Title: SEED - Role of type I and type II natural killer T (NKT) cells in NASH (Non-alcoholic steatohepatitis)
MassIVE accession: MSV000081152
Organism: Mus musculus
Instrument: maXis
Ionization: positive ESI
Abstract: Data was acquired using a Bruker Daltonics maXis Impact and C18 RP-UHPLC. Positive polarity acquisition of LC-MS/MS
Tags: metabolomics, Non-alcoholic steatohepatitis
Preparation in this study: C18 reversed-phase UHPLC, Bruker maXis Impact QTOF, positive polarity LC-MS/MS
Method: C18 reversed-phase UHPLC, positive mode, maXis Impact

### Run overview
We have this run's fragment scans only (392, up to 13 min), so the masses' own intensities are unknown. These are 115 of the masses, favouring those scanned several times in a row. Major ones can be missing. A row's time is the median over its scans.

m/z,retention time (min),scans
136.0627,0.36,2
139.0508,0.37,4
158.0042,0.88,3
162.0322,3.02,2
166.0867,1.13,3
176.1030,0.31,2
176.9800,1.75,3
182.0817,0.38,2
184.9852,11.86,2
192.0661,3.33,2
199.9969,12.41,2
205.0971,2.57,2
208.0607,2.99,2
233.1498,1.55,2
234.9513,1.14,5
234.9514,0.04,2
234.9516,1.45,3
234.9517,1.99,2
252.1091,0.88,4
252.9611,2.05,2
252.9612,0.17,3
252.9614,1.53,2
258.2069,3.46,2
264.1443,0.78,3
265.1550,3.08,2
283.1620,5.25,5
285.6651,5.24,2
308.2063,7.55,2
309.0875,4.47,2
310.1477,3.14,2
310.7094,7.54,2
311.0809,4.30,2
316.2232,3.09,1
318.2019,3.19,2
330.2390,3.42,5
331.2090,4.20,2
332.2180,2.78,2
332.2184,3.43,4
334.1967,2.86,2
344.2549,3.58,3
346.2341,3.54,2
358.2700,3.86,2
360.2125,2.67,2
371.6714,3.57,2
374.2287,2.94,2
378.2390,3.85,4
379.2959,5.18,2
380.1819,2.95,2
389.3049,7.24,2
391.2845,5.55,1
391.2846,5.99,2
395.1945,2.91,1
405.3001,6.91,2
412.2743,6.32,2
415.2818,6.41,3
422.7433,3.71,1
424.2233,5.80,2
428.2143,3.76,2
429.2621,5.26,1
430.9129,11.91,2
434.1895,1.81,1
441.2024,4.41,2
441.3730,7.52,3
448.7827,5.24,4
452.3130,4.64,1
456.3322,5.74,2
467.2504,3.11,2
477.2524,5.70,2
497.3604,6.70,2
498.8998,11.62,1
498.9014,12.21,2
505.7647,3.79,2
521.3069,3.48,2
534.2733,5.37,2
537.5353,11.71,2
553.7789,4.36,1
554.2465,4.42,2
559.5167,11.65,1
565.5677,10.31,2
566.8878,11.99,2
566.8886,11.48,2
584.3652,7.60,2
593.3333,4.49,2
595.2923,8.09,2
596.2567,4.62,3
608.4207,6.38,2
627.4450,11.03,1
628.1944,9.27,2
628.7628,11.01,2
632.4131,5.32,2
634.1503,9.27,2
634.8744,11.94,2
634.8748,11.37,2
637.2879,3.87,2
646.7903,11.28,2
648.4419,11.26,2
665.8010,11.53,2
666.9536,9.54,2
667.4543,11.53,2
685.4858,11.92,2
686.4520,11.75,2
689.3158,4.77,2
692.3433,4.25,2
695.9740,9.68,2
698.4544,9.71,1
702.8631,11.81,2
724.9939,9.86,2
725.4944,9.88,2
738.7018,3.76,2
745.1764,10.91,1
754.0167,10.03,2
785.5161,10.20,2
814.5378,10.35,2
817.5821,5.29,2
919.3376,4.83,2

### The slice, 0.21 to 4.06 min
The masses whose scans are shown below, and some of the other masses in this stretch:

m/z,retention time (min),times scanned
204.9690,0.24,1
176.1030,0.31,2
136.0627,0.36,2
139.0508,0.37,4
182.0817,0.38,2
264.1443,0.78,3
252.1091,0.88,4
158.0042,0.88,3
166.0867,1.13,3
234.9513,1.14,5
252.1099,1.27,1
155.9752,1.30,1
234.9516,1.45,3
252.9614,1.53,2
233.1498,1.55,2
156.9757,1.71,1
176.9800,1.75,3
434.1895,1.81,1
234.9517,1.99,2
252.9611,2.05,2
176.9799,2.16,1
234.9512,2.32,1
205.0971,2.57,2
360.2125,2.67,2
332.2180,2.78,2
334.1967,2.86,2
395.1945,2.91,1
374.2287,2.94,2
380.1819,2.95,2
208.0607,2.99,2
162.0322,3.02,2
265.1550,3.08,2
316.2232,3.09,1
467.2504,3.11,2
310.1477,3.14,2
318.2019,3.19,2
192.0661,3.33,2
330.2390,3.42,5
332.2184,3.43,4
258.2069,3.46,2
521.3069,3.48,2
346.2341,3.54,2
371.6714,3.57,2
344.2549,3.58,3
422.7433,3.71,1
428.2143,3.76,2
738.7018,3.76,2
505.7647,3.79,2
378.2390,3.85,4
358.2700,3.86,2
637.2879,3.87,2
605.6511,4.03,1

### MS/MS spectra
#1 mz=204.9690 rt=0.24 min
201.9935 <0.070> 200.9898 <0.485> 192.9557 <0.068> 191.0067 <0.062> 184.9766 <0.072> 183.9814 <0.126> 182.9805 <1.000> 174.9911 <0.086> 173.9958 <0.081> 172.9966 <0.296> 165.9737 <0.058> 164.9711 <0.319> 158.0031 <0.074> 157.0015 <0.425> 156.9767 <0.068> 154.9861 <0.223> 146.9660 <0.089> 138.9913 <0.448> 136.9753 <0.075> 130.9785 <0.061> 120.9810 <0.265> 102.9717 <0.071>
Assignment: Reads as inorganic or metal-containing ion.

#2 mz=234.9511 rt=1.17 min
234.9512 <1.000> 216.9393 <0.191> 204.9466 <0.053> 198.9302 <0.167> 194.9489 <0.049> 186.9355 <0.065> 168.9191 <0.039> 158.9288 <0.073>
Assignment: Reads as inorganic or metal-containing ion.

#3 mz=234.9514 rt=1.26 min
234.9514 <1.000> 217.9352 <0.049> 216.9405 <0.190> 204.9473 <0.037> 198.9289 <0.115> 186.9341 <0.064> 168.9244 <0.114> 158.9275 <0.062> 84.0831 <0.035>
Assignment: Reads as inorganic or metal-containing ion.

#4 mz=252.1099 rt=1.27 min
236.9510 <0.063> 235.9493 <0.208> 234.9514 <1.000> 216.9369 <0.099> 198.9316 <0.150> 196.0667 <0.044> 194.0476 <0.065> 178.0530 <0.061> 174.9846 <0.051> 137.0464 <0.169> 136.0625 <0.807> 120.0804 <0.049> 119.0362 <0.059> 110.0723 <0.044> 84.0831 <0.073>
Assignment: Best ion formula, uncertain: C10H14N5O3+. Much of the strong signal is not assigned to this ion.

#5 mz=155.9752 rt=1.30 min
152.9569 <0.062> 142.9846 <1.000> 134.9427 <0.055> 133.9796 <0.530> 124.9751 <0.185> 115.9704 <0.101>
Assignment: Reads as inorganic or metal-containing ion.

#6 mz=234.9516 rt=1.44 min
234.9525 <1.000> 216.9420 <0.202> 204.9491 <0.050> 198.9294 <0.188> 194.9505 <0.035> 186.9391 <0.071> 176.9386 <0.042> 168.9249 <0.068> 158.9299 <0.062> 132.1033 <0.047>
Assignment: Reads as inorganic or metal-containing ion.

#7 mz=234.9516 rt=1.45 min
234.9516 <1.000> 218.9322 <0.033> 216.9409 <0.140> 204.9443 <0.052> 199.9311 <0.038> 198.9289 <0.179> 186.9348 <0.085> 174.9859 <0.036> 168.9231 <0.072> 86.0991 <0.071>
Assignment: Reads as inorganic or metal-containing ion.

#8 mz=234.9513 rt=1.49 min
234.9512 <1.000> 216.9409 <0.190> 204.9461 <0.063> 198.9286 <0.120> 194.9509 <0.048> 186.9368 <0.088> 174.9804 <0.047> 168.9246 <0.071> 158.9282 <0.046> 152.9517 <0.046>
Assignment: Reads as inorganic or metal-containing ion.

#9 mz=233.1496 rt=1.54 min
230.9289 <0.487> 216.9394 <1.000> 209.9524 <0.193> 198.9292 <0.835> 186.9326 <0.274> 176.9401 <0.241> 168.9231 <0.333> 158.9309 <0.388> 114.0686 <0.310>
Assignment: The ion is C10H21N2O4+. A better scan would help confirm this. Much of the strong signal is not assigned to this ion.

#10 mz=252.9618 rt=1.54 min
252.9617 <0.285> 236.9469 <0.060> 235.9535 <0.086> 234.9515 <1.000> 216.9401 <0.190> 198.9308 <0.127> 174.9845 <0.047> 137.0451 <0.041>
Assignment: Reads as inorganic or metal-containing ion.

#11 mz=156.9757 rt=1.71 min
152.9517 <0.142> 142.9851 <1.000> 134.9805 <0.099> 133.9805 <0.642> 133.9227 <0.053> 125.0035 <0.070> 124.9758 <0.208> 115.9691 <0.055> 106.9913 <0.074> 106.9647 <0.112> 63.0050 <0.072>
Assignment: Reads as inorganic or metal-containing ion.

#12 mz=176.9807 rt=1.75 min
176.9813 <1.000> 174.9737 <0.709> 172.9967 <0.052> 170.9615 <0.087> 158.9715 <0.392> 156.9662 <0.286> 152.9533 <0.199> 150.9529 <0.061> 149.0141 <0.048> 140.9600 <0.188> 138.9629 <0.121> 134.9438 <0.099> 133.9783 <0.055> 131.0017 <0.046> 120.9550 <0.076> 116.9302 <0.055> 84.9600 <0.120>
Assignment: Reads as inorganic or metal-containing ion.

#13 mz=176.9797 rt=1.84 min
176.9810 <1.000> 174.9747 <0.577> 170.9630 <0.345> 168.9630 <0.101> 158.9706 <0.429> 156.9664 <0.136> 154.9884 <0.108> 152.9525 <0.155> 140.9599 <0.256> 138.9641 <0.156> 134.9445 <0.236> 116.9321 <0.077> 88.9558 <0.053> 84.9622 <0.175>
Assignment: Reads as inorganic or metal-containing ion.

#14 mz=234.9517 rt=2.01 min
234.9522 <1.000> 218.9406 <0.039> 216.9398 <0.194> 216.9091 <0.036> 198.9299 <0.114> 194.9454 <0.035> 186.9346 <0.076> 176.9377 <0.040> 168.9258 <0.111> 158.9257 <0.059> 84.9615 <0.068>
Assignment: Reads as inorganic or metal-containing ion.

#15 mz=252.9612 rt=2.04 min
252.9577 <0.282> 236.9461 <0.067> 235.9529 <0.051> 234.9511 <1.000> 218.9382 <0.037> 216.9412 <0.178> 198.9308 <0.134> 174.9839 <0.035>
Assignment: Reads as inorganic or metal-containing ion.

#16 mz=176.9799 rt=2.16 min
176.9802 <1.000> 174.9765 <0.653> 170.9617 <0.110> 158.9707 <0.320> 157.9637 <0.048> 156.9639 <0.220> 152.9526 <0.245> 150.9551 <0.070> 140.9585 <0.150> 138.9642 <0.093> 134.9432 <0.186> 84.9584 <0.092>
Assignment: Reads as inorganic or metal-containing ion.

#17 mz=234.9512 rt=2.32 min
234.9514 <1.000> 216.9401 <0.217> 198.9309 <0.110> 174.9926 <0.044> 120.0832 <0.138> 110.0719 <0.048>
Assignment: Reads as inorganic or metal-containing ion.

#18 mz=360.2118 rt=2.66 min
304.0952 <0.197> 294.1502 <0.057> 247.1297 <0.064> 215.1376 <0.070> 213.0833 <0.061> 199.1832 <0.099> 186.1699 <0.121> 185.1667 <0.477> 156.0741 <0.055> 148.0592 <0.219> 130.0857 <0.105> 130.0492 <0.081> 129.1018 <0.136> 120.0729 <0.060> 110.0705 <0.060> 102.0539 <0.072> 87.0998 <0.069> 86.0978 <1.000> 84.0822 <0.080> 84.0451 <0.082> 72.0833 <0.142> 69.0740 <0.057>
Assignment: Best ion formula, uncertain: C16H30N3O6+. A better scan would help confirm this.

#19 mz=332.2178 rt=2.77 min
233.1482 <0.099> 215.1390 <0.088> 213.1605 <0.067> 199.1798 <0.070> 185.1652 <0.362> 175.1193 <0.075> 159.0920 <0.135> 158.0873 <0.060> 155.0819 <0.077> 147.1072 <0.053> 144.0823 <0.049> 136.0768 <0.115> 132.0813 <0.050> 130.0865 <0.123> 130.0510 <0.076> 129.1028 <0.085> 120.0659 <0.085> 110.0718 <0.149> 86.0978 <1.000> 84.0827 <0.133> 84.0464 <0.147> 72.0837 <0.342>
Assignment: Likely formula C15H29N3O5 ([M+H]+, ion C15H30N3O5+).

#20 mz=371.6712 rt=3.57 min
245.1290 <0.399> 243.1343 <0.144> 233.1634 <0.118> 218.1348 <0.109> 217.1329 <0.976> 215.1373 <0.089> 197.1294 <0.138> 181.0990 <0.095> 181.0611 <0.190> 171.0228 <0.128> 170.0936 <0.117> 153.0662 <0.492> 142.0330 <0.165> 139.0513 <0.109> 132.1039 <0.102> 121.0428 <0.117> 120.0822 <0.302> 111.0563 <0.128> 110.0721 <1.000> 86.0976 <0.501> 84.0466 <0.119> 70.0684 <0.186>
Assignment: Fragments with one fitting formula: 153.0662 C7H9N2O2+, 111.0563 C5H7N2O+.

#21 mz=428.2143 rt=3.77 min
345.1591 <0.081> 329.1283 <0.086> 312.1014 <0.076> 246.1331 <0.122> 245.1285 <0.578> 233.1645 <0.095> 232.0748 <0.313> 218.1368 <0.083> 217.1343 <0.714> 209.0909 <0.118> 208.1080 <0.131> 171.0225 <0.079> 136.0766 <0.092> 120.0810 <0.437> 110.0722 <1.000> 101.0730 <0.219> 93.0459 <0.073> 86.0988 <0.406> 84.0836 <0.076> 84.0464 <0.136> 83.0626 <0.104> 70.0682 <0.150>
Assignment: Fragments with one fitting formula: 136.0766 C8H10NO+, 120.0810 C8H10N+.

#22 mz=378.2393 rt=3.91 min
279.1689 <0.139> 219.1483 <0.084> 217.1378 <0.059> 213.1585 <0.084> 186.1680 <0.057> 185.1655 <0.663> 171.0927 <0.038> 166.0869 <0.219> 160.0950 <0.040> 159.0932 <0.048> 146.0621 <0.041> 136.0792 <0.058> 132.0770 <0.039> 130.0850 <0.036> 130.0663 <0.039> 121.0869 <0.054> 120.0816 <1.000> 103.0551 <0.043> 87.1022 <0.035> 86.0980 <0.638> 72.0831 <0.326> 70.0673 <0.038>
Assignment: Likely formula C20H31N3O4 ([M+H]+, ion C20H32N3O4+). Likely class: Polypeptides.
Ranked candidates for C20H31N3O4 [M+H]+: Val-Leu-Phe, CC(C)CC(NC(=O)C(N)C(C)C)C(=O)NC(Cc1ccccc1)C(=O)O (0.19); Val-Ile-Phe, CCC(C)C(NC(=O)C(N)C(C)C)C(=O)NC(Cc1ccccc1)C(=O)O (0.08); other (0.73)
Assigned peaks: 103.0551 C8H7+; 120.0816 C8H10N+; 159.0932 C10H11N2+; 166.0869 C9H12NO2+; 185.1655 C10H21N2O+

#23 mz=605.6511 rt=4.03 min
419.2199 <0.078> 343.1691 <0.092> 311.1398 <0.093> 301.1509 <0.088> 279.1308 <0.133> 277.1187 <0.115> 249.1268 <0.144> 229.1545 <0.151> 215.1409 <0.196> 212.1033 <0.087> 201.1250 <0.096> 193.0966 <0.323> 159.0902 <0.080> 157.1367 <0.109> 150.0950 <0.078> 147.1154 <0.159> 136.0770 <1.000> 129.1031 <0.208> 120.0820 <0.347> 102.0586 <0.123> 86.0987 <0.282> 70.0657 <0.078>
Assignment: Fragments with one fitting formula: 129.1031 C6H13N2O+, 70.0657 C4H8N+.

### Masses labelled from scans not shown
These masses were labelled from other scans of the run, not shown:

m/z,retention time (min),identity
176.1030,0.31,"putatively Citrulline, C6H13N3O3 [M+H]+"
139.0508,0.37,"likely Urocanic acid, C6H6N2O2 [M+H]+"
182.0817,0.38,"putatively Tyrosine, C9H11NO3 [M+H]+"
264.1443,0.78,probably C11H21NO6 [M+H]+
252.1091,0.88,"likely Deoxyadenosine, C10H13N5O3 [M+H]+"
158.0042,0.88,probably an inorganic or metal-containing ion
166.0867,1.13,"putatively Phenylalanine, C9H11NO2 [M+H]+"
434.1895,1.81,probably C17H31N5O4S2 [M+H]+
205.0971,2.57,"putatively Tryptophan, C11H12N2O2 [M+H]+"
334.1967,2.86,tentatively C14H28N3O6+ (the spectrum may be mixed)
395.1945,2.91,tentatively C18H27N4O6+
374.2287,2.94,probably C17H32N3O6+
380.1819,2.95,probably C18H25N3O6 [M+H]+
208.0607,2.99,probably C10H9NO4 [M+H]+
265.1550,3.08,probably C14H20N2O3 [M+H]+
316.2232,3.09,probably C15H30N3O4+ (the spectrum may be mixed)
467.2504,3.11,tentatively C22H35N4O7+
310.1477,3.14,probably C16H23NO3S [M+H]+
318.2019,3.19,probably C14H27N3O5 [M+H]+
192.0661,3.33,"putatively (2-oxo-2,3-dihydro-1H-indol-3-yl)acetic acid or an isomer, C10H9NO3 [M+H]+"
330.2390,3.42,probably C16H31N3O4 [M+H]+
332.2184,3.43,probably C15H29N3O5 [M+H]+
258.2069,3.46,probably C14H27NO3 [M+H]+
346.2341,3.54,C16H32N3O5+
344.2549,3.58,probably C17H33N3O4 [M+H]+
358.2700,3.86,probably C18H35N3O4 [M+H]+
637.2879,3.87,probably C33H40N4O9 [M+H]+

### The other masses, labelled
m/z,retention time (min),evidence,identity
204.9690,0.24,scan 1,probably an inorganic or metal-containing ion
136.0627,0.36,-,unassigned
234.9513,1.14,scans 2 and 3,probably an inorganic or metal-containing ion
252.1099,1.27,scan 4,tentatively C10H14N5O3+ (the spectrum may be mixed)
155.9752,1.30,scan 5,probably an inorganic or metal-containing ion
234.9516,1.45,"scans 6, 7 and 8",probably an inorganic or metal-containing ion
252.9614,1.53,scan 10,probably an inorganic or metal-containing ion
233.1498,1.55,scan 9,probably C10H21N2O4+ (the spectrum may be mixed)
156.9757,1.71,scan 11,probably an inorganic or metal-containing ion
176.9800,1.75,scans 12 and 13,probably an inorganic or metal-containing ion
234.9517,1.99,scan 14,probably an inorganic or metal-containing ion
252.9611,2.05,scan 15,probably an inorganic or metal-containing ion
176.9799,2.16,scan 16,probably an inorganic or metal-containing ion
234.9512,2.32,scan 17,probably an inorganic or metal-containing ion
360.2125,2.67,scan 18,tentatively C16H30N3O6+
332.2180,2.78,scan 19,probably C15H29N3O5 [M+H]+
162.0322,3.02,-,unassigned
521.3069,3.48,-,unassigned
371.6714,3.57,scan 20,unassigned
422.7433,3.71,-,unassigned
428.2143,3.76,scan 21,unassigned
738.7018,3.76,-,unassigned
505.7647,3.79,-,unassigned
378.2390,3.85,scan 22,probably C20H31N3O4 [M+H]+
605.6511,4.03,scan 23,unassigned